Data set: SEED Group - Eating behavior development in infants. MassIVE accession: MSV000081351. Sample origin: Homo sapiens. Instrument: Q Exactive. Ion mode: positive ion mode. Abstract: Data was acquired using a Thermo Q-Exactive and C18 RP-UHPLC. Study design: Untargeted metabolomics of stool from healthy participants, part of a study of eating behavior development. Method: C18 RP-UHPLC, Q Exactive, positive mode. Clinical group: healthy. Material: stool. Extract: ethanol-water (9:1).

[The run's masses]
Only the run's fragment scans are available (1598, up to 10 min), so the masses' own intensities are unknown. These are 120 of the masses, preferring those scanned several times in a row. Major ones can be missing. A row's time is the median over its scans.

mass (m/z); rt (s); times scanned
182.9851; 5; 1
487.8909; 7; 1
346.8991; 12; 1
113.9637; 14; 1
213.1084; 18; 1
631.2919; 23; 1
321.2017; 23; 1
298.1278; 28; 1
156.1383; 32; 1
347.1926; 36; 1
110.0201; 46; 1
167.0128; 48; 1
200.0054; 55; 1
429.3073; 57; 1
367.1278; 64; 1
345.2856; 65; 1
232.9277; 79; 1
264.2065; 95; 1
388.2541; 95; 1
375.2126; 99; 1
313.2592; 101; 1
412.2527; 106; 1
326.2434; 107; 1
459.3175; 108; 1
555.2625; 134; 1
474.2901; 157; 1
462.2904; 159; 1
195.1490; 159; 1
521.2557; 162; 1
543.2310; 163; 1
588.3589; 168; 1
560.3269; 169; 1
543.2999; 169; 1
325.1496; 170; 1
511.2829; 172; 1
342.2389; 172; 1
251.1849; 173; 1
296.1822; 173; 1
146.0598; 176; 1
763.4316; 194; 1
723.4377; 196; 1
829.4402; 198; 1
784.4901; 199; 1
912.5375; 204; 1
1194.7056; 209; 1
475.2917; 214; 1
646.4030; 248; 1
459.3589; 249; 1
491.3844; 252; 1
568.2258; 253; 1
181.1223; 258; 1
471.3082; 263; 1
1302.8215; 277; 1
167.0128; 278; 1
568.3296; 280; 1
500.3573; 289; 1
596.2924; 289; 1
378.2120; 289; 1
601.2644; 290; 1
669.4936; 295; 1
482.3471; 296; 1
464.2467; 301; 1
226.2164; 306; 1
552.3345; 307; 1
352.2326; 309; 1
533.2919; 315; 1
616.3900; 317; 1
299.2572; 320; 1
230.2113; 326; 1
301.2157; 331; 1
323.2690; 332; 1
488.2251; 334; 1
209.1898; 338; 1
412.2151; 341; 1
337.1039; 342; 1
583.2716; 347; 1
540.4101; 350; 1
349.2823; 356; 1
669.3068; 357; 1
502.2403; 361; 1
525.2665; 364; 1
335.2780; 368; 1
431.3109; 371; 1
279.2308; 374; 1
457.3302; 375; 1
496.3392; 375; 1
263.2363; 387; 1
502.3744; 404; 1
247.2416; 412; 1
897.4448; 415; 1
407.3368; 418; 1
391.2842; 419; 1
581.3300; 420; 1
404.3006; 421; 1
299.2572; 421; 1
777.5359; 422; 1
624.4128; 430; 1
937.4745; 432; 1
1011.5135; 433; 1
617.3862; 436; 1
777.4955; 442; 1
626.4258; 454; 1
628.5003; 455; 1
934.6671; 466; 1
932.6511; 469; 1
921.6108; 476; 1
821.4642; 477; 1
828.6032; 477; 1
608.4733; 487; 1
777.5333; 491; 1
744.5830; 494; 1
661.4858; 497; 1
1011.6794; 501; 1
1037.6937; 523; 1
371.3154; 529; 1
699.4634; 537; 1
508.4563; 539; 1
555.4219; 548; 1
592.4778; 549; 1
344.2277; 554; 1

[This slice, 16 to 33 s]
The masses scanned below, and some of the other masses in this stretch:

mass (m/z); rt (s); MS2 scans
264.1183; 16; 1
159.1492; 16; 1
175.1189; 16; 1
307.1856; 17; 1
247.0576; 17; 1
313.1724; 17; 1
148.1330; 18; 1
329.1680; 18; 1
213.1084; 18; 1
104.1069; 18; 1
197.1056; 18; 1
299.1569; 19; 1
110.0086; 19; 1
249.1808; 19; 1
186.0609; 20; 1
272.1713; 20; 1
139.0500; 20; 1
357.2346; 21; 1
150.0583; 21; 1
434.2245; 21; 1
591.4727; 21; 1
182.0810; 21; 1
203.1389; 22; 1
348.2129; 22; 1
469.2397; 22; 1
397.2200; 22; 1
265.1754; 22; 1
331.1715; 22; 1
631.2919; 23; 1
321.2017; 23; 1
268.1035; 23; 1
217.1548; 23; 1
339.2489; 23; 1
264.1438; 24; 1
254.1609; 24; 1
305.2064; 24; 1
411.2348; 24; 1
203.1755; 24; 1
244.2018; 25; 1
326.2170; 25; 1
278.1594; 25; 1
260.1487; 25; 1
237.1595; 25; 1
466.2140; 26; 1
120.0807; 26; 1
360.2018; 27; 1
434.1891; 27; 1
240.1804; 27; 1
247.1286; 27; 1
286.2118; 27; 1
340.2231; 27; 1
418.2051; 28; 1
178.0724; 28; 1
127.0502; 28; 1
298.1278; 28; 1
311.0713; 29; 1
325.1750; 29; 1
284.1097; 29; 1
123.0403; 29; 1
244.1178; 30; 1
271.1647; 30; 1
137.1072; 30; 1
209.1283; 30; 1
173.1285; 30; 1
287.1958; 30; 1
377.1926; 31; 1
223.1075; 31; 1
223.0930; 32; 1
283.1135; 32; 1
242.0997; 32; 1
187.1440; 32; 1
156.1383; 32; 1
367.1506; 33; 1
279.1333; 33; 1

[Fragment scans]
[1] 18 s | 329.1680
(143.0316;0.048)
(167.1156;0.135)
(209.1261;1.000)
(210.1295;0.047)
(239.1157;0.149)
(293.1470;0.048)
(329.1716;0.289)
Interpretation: C13H26N2NaO6+; most likely C13H26N2O6 as [M+Na]+. No structure assigned.
Ranked candidates for C13H26N2O6 [M+Na]+: CC(=O)NCCCCCNC(C=O)C(O)C(O)C(O)CO (in silico) 5%; CC(=O)NCCCCCNC1OC(CO)C(O)C(O)C1O (in silico) 5%; CC(=O)NCCCCCNC1C(O)OC(CO)C(O)C1O (in silico) 3%; none of these 87%
Annotated peaks: 329.1716 = precursor; 209.1261 = C9H18N2NaO2+; 167.1156 = C7H16N2NaO+; 143.0316 = C4H8NaO4+

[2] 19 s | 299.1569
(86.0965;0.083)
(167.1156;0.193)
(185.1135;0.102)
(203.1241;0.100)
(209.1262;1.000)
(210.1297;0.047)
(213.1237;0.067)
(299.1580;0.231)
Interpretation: C12H24N2NaO5+; most likely C12H24N2O5 as [M+Na]+. No structure assigned. Class: Organooxygen compounds. This ion alone may not settle the call.
Annotated peaks: 299.1580 = precursor; 213.1237 = C10H17N2O3+; 209.1262 = C9H18N2NaO2+; 167.1156 = C7H16N2NaO+; 86.0965 = C5H12N+

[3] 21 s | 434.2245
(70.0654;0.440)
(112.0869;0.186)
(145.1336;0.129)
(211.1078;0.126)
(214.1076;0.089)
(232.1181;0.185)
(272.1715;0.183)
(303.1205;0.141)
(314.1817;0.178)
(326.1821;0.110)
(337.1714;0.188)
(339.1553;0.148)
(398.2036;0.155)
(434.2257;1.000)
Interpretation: C17H32N5O8+; most likely C17H31N5O8 as [M+H]+. No structure assigned. Class: Carboxylic acids and derivatives.
Annotated peaks: 434.2257 = precursor; 398.2036 = C17H28N5O6+; 339.1553 = C16H23N2O6+; 337.1714 = C12H25N4O7+; 303.1205 = C15H17N3O4+•; 272.1715 = C11H22N5O3+; 211.1078 = C10H15N2O3+; 145.1336 = C7H17N2O+; 112.0869 = C5H10N3+; 70.0654 = C4H8N+

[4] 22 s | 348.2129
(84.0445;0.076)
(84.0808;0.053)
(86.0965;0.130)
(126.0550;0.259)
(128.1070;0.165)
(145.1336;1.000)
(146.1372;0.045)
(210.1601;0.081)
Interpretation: Best ion formula, uncertain: C15H30N3O6+. This ion alone may not settle the call.
Annotated peaks: 210.1601 = C11H20N3O+; 145.1336 = C7H17N2O+; 128.1070 = C7H14NO+; 126.0550 = C6H8NO2+; 86.0965 = C5H12N+; 84.0808 = C5H10N+; 84.0445 = C4H6NO+

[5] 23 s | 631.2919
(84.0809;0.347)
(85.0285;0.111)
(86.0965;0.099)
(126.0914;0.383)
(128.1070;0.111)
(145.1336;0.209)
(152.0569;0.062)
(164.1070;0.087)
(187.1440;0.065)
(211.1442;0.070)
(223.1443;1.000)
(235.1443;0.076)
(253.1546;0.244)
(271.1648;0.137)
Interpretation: By mass alone: 164.1070 C10H14NO+, 145.1336 C7H17N2O+, 128.1070 C7H14NO+, 126.0914 C7H12NO+, 86.0965 C5H12N+, 85.0285 C4H5O2+, 84.0809 C5H10N+. Formula candidates: C38H39N4O5+ 0.11.

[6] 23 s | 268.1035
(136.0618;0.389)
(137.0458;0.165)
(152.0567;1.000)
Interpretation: C10H14N5O4+; most likely C10H13N5O4 as [M+H]+. No structure assigned. Class: Purine nucleosides.
Ranked candidates for C10H13N5O4 [M+H]+: 2'-Deoxyguanosine, N=c1nc(O)c2ncn(C3CC(O)C(CO)O3)c2[nH]1 14%; none of these 86%
Annotated peaks: 152.0567 = C5H6N5O+; 137.0458 = C5H5N4O+; 136.0618 = C5H6N5+

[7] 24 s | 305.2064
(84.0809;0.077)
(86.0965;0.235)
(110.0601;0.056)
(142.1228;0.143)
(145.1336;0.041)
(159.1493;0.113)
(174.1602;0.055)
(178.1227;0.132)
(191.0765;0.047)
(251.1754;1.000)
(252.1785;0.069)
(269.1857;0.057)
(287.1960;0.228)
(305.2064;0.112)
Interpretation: Best ion formula, uncertain: C14H29N2O5+.
Annotated peaks: 305.2064 = precursor; 287.1960 = C14H27N2O4+; 269.1857 = C14H25N2O3+; 251.1754 = C14H23N2O2+; 178.1227 = C11H16NO+; 159.1493 = C8H19N2O+; 145.1336 = C7H17N2O+; 142.1228 = C8H16NO+; 110.0601 = C6H8NO+; 86.0965 = C5H12N+; 84.0809 = C5H10N+

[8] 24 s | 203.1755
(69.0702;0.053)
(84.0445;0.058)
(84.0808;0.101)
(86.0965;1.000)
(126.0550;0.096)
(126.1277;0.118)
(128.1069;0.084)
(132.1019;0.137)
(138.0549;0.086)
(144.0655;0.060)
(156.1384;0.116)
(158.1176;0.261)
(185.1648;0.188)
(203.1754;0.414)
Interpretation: Ion formula C10H23N2O2+; adduct and structure open.
Annotated peaks: 203.1754 = precursor; 185.1648 = C10H21N2O+; 158.1176 = C8H16NO2+; 156.1384 = C9H18NO+; 132.1019 = C6H14NO2+; 128.1069 = C7H14NO+; 126.1277 = C8H16N+; 86.0965 = C5H12N+; 84.0808 = C5H10N+; 84.0445 = C4H6NO+; 69.0702 = C5H9+

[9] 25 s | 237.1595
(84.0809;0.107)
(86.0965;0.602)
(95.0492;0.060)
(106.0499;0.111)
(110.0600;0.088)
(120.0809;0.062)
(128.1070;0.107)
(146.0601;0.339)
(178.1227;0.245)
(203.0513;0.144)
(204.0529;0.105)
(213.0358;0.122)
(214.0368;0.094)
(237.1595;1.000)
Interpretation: Best ion formula, uncertain: C13H21N2O2+.
Ranked candidates for C13H20N2O2 [M+H]+: N-[5-(4-aminophenoxy)pentyl]acetamide, CC(=O)NCCCCCOc1ccc(N)cc1 28%; none of these 72%
Annotated peaks: 237.1595 = precursor; 178.1227 = C11H16NO+; 128.1070 = C7H14NO+; 120.0809 = C8H10N+; 110.0600 = C6H8NO+; 95.0492 = C6H7O+; 86.0965 = C5H12N+; 84.0809 = C5H10N+

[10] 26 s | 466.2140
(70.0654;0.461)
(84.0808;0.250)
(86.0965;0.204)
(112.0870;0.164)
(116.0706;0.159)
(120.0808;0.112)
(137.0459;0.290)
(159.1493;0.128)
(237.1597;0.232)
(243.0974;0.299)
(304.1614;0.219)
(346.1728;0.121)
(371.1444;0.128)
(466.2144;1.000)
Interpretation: C17H32N5O10+; most likely C17H31N5O10 as [M+H]+. No structure assigned. This scan alone may not settle the call.
Ranked candidates for C17H31N5O10 [M+H]+: N=C(N)NCCCC(NCC(=O)C(O)C(O)C(O)CO)C(=O)NC(CCC(=O)O)C(=O)O (in silico) 7%; NC(N)=NCCCC(NCC1(O)OCC(O)C(O)C1O)C(=O)NC(CCC(=O)O)C(=O)O (in silico) 5%; none of these 88%
Annotated peaks: 466.2144 = precursor; 371.1444 = C16H23N2O8+; 346.1728 = C13H24N5O6+; 304.1614 = C11H22N5O5+; 243.0974 = C10H15N2O5+; 237.1597 = C13H21N2O2+; 159.1493 = C8H19N2O+; 137.0459 = C5H5N4O+; 120.0808 = C8H10N+; 116.0706 = C5H10NO2+; 112.0870 = C5H10N3+; 86.0965 = C5H12N+; 84.0808 = C5H10N+; 70.0654 = C4H8N+

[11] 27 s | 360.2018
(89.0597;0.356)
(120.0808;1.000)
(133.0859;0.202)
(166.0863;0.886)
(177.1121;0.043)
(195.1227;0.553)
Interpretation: Formula candidates: C17H30NO7+ 0.88. Under C17H30NO7+: fragment formulas: 195.1227 C8H19O5+, 177.1121 C8H17O4+, 166.0863 C9H12NO2+, 89.0597 C4H9O2+.

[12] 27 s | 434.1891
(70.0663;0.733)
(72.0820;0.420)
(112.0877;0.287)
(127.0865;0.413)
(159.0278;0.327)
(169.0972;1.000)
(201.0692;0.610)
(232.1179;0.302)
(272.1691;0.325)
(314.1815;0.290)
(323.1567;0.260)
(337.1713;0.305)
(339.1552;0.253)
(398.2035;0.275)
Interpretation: C17H32N5O4S2+; most likely C17H31N5O4S2 as [M+H]+. No structure assigned. This scan alone may not settle the call.
Annotated peaks: 339.1552 = C15H25N5S2+•; 337.1713 = C13H29N4O2S2+; 323.1567 = C12H27N4O2S2+; 314.1815 = C13H24N5O4+; 272.1691 = C14H26NO2S+; 232.1179 = C11H22NS2+; 169.0972 = C8H13N2O2+; 159.0278 = C4H5N3O4+•; 127.0865 = C6H11N2O+; 112.0877 = C5H10N3+

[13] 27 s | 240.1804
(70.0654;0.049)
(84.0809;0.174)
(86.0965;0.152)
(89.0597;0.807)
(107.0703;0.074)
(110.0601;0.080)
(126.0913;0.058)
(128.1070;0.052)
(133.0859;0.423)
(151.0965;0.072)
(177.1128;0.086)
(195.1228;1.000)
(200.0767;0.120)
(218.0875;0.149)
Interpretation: C10H26NO5+; most likely C10H22O5 as [M+NH4]+. No structure assigned.
Ranked candidates for C10H22O5 [M+NH4]+: 3,6,9,12-Tetraoxatetradecan-1-ol, CCOCCOCCOCCOCCO 32%; none of these 68%
Annotated peaks: 195.1228 = C8H19O5+; 177.1128 = C8H17O4+; 151.0965 = C6H15O4+; 107.0703 = C4H11O3+; 89.0597 = C4H9O2+

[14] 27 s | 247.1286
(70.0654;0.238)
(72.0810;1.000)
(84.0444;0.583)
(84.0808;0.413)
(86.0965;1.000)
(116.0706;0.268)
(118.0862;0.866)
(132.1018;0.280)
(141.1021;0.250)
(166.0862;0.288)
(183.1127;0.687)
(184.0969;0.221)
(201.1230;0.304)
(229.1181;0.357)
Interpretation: [M+H]+ of C10H18N2O5; a weak lead is H-glu-val-oh, CC(C)C(NC(=O)C(N)CCC(=O)O)C(=O)O or something close to it. Class: Carboxylic acids and derivatives.
Ranked candidates for C10H18N2O5 [M+H]+: H-glu-val-oh, CC(C)C(NC(=O)C(N)CCC(=O)O)C(=O)O 42%; gamma-glutamylvaline, CC(C)C(NC(=O)CCC(N)C(=O)O)C(=O)O 11%; none of these 47%
Annotated peaks: 229.1181 = C10H17N2O4+; 201.1230 = C9H17N2O3+; 184.0969 = C9H14NO3+; 183.1127 = C9H15N2O2+; 166.0862 = C9H12NO2+; 141.1021 = C7H13N2O+; 132.1018 = C6H14NO2+; 118.0862 = C5H12NO2+; 116.0706 = C5H10NO2+; 86.0965 = C5H12N+; 84.0808 = C5H10N+; 84.0444 = C4H6NO+; 72.0810 = C4H10N+; 70.0654 = C4H8N+

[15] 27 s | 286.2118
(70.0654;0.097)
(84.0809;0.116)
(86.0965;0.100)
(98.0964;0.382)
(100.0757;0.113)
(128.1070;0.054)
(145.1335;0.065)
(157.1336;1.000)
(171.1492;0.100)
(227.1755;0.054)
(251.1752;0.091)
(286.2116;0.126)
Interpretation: C14H28N3O3+; most likely C14H27N3O3 as [M+H]+. No structure assigned. Class: Carboxylic acids and derivatives.
Annotated peaks: 286.2116 = precursor; 251.1752 = C14H23N2O2+; 227.1755 = C12H23N2O2+; 171.1492 = C9H19N2O+; 157.1336 = C8H17N2O+; 145.1335 = C7H17N2O+; 128.1070 = C7H14NO+; 100.0757 = C5H10NO+; 98.0964 = C6H12N+; 86.0965 = C5H12N+; 84.0809 = C5H10N+; 70.0654 = C4H8N+

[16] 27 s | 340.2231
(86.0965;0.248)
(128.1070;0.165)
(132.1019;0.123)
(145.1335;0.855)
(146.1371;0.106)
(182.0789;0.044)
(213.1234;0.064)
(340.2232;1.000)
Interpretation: Best ion formula, uncertain: C17H30N3O4+.
Annotated peaks: 340.2232 = precursor; 213.1234 = C10H17N2O3+; 145.1335 = C7H17N2O+; 132.1019 = C6H14NO2+; 128.1070 = C7H14NO+; 86.0965 = C5H12N+

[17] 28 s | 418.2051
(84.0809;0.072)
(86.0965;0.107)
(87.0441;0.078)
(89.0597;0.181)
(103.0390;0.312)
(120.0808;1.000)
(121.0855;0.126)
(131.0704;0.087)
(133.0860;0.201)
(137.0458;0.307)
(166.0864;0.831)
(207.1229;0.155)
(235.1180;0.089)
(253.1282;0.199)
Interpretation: By mass alone: 137.0458 C5H5N4O+, 131.0704 C6H11O3+, 120.0808 C8H10N+, 103.0390 C4H7O3+, 89.0597 C4H9O2+, 87.0441 C4H7O2+, 86.0965 C5H12N+, 84.0809 C5H10N+.

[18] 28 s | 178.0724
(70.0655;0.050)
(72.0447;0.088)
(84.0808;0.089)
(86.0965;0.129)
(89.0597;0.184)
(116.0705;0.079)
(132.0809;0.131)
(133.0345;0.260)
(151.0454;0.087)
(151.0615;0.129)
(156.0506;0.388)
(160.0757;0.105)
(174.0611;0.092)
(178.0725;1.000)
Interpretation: Losses from the precursor: HCN to 151.0615. By mass alone: 132.0809 C9H10N+, 116.0705 C5H10NO2+, 89.0597 C4H9O2+, 86.0965 C5H12N+, 84.0808 C5H10N+, 72.0447 C3H6NO+, 70.0655 C4H8N+.

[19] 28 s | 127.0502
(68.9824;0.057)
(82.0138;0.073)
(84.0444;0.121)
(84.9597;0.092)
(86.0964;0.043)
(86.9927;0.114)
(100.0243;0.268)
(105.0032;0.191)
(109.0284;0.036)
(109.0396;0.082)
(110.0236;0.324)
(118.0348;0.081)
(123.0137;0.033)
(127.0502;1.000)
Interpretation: Ion formula C5H7N2O2+; adduct and structure open. This scan alone may not settle the call.

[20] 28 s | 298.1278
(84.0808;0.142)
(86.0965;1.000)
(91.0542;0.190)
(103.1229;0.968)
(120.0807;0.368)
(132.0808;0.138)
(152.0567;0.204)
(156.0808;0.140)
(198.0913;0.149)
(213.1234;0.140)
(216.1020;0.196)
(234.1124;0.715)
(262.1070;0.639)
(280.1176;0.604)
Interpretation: C14H20NO6+; most likely C14H19NO6 as [M+H]+. No structure assigned. Class: Carboxylic acids and derivatives.
Ranked candidates for C14H19NO6 [M+H]+: O=C(O)C(Cc1ccccc1)NCC1(O)OCC(O)C1O 24%; O=C(O)C(Cc1ccccc1)NCC(=O)C(O)C(O)CO 19%; none of these 57%
Annotated peaks: 280.1176 = C14H18NO5+; 262.1070 = C14H16NO4+; 234.1124 = C13H16NO3+; 216.1020 = C13H14NO2+; 198.0913 = C13H12NO+; 156.0808 = C11H10N+; 132.0808 = C9H10N+; 120.0807 = C8H10N+; 91.0542 = C7H7+; 86.0965 = C5H12N+; 84.0808 = C5H10N+

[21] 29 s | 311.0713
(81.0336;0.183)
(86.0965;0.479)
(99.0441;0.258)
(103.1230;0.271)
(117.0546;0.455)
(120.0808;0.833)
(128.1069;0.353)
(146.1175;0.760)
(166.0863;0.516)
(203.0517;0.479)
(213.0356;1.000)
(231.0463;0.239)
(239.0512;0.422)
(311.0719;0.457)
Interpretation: By mass alone: 120.0808 C8H10N+, 117.0546 C5H9O3+, 103.1230 C5H15N2+, 99.0441 C5H7O2+, 86.0965 C5H12N+, 81.0336 C5H5O+.

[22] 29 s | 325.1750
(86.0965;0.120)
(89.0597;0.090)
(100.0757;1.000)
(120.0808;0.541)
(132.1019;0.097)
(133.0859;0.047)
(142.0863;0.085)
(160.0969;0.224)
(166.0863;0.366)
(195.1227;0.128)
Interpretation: C16H25N2O5+; most likely C16H24N2O5 as [M+H]+. No structure assigned. This scan alone may not settle the call.
Annotated peaks: 195.1227 = C8H19O5+; 166.0863 = C9H12NO2+; 160.0969 = C7H14NO3+; 142.0863 = C7H12NO2+; 132.1019 = C6H14NO2+; 120.0808 = C8H10N+; 100.0757 = C5H10NO+; 89.0597 = C4H9O2+; 86.0965 = C5H12N+

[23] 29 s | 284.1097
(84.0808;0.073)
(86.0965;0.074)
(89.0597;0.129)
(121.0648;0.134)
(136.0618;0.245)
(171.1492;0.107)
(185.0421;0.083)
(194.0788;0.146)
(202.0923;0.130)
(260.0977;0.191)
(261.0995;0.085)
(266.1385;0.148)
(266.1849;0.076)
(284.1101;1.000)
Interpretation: Best ion formula, uncertain: C11H19NNaO6+. This ion alone may not settle the call.

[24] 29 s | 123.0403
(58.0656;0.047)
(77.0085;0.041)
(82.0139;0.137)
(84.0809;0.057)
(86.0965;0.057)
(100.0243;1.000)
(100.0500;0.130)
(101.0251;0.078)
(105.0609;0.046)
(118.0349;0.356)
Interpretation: Reads as magnesium adduct ion (MgC4H7N2O+).

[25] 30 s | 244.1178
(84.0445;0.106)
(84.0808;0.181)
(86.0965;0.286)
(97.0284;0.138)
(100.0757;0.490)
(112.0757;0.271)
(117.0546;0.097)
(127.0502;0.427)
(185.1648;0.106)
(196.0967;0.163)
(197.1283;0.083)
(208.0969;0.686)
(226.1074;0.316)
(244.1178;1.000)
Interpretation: Best ion formula, uncertain: C11H18NO5+.
Annotated peaks: 244.1178 = precursor; 226.1074 = C11H16NO4+; 208.0969 = C11H14NO3+; 196.0967 = C10H14NO3+; 117.0546 = C5H9O3+; 112.0757 = C6H10NO+; 100.0757 = C5H10NO+; 97.0284 = C5H5O2+; 86.0965 = C5H12N+; 84.0808 = C5H10N+; 84.0445 = C4H6NO+

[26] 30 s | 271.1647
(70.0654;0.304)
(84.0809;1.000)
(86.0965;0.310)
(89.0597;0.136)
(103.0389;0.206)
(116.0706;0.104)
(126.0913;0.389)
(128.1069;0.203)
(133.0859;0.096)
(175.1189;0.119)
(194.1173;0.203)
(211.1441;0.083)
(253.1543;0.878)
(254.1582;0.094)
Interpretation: Ion formula C13H23N2O4+; adduct and structure open.
Annotated peaks: 253.1543 = C13H21N2O3+; 211.1441 = C11H19N2O2+; 194.1173 = C11H16NO2+; 128.1069 = C7H14NO+; 126.0913 = C7H12NO+; 116.0706 = C5H10NO2+; 103.0389 = C4H7O3+; 89.0597 = C4H9O2+; 86.0965 = C5H12N+; 84.0809 = C5H10N+; 70.0654 = C4H8N+

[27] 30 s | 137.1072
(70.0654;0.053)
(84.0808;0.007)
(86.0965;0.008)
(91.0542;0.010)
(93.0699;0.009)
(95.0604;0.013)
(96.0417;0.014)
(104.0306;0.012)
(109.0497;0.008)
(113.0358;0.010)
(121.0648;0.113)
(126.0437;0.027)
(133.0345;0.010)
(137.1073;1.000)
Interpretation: Best ion formula, uncertain: C8H13N2+.

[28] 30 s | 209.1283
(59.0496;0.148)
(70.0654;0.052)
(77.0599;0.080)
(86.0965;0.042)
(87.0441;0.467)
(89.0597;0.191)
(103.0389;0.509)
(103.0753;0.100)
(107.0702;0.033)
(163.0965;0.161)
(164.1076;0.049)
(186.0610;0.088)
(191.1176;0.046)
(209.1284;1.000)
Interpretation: Best ion formula, uncertain: C11H17N2O2+.
Annotated peaks: 209.1284 = precursor; 191.1176 = C11H15N2O+; 164.1076 = C10H14NO+; 103.0753 = C5H11O2+; 87.0441 = C4H7O2+; 86.0965 = C5H12N+; 77.0599 = C3H9O2+; 70.0654 = C4H8N+; 59.0496 = C3H7O+

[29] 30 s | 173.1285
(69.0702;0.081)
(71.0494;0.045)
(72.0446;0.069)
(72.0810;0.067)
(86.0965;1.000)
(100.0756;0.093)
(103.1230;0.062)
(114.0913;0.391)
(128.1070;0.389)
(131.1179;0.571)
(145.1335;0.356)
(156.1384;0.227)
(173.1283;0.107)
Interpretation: Ion formula C8H17N2O2+; adduct and structure open. Class: Carboxylic acids and derivatives.
Annotated peaks: 173.1283 = precursor; 145.1335 = C7H17N2O+; 131.1179 = C6H15N2O+; 128.1070 = C7H14NO+; 114.0913 = C6H12NO+; 103.1230 = C5H15N2+; 100.0756 = C5H10NO+; 86.0965 = C5H12N+; 72.0810 = C4H10N+; 72.0446 = C3H6NO+; 71.0494 = C4H7O+; 69.0702 = C5H9+

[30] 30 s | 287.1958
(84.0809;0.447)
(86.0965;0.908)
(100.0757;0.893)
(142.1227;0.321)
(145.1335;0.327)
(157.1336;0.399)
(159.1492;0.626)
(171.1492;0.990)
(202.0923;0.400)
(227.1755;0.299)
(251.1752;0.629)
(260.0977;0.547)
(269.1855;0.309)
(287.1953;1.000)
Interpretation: Best ion formula, uncertain: C14H27N2O4+.
Annotated peaks: 287.1953 = precursor; 269.1855 = C14H25N2O3+; 251.1752 = C14H23N2O2+; 227.1755 = C12H23N2O2+; 171.1492 = C9H19N2O+; 159.1492 = C8H19N2O+; 157.1336 = C8H17N2O+; 145.1335 = C7H17N2O+; 142.1227 = C8H16NO+; 100.0757 = C5H10NO+; 86.0965 = C5H12N+; 84.0809 = C5H10N+

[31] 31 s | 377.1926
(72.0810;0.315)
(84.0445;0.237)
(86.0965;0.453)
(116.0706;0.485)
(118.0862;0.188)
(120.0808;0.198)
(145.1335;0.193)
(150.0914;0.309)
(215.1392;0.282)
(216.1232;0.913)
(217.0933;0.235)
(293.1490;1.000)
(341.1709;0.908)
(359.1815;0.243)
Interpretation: C16H29N2O8+; most likely C16H28N2O8 as [M+H]+. No structure assigned. Class: Carboxylic acids and derivatives.
Ranked candidates for C16H28N2O8 [M+H]+: CC(C)C(NCC(=O)C(O)C(O)C(O)CO)C(=O)N1CCCC1C(=O)O (in silico) 9%; CC(C)C(NCC1(O)OC(CO)C(O)C1O)C(=O)N1CCCC1C(=O)O (in silico) 5%; none of these 86%
Annotated peaks: 359.1815 = C16H27N2O7+; 341.1709 = C16H25N2O6+; 293.1490 = C15H21N2O4+; 216.1232 = C10H18NO4+; 215.1392 = C10H19N2O3+; 150.0914 = C9H12NO+; 145.1335 = C7H17N2O+; 120.0808 = C8H10N+; 118.0862 = C5H12NO2+; 116.0706 = C5H10NO2+; 86.0965 = C5H12N+; 84.0445 = C4H6NO+; 72.0810 = C4H10N+

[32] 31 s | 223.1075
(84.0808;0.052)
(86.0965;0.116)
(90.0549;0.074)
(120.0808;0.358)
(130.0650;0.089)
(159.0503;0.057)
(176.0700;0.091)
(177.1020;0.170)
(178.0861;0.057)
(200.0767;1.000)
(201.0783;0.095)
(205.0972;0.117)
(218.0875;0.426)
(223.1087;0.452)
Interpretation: Ion formula C11H15N2O3+; adduct and structure open. This scan alone may not settle the call.

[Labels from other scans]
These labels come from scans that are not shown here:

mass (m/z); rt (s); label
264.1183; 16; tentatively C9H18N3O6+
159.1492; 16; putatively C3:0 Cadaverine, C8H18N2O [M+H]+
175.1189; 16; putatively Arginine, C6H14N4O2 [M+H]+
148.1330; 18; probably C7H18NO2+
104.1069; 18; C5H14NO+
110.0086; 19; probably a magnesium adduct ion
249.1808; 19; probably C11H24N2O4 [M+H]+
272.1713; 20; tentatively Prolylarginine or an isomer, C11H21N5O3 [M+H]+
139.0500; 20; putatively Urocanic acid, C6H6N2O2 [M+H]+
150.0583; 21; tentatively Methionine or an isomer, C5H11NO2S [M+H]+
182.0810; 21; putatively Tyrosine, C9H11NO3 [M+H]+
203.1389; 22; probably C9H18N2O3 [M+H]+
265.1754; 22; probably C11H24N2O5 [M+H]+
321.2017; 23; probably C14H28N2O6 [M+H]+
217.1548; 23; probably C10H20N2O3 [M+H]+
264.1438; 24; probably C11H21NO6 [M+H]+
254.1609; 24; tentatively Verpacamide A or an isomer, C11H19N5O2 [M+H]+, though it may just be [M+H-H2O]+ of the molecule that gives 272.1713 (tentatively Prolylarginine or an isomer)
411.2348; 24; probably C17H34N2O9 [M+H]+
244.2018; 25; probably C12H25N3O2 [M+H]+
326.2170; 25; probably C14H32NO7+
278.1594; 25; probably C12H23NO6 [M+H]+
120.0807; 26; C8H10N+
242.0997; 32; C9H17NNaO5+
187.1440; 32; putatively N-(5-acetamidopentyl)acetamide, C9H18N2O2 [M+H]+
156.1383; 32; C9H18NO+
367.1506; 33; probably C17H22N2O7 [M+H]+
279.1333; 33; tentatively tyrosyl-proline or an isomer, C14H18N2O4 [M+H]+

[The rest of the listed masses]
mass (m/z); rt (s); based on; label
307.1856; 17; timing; probably [M+H]+ of the molecule that gives 329.1680 (C13H26N2O6)
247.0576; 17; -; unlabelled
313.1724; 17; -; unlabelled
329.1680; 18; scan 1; probably C13H26N2O6 [M+Na]+
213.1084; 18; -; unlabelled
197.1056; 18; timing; probably [M+K]+ of the molecule that gives 159.1492 (putatively C3:0 Cadaverine)
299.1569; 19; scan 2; probably C12H24N2O5 [M+Na]+
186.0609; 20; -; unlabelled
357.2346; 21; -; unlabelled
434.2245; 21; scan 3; probably C17H31N5O8 [M+H]+
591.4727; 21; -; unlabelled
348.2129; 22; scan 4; tentatively C15H30N3O6+
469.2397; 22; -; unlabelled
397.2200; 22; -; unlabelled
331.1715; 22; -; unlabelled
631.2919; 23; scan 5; unlabelled
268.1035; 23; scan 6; probably C10H13N5O4 [M+H]+
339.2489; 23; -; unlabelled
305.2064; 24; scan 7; tentatively C14H29N2O5+
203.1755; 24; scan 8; C10H23N2O2+
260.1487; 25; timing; probably [M+H-H2O]+ of the molecule that gives 278.1594 (C12H23NO6)
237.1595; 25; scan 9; tentatively C13H21N2O2+
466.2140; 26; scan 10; probably C17H31N5O10 [M+H]+
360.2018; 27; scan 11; unlabelled
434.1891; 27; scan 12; probably C17H31N5O4S2 [M+H]+
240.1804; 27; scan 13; probably C10H22O5 [M+NH4]+
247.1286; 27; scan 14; tentatively H-glu-val-oh or an isomer, C10H18N2O5 [M+H]+
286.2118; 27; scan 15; probably C14H27N3O3 [M+H]+
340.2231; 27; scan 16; tentatively C17H30N3O4+
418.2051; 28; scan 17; unlabelled
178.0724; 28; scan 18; unlabelled
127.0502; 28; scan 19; probably C5H7N2O2+
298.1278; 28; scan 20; probably C14H19NO6 [M+H]+
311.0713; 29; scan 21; unlabelled
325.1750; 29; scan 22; probably C16H24N2O5 [M+H]+
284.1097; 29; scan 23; tentatively C11H19NNaO6+
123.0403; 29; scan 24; probably a magnesium adduct ion
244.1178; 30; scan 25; tentatively C11H18NO5+
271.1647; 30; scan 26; C13H23N2O4+
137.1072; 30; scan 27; tentatively C8H13N2+
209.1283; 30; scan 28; tentatively C11H17N2O2+
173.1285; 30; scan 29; C8H17N2O2+
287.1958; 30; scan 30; tentatively C14H27N2O4+
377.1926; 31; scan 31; probably C16H28N2O8 [M+H]+
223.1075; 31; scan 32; probably C11H15N2O3+
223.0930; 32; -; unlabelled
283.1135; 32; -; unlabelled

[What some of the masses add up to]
- At 16 s, 2 masses probably come from one molecule, putatively C3:0 Cadaverine (C8H18N2O): 159.1492 [M+H]+ and 197.1056 [M+K]+.
- At 18 s, 2 masses probably come from one molecule, C13H26N2O6: 329.1680 [M+Na]+ and 307.1856 [M+H]+.
- At 25 s, 2 masses probably come from one molecule, C12H23NO6: 278.1594 [M+H]+ and 260.1487 [M+H-H2O]+.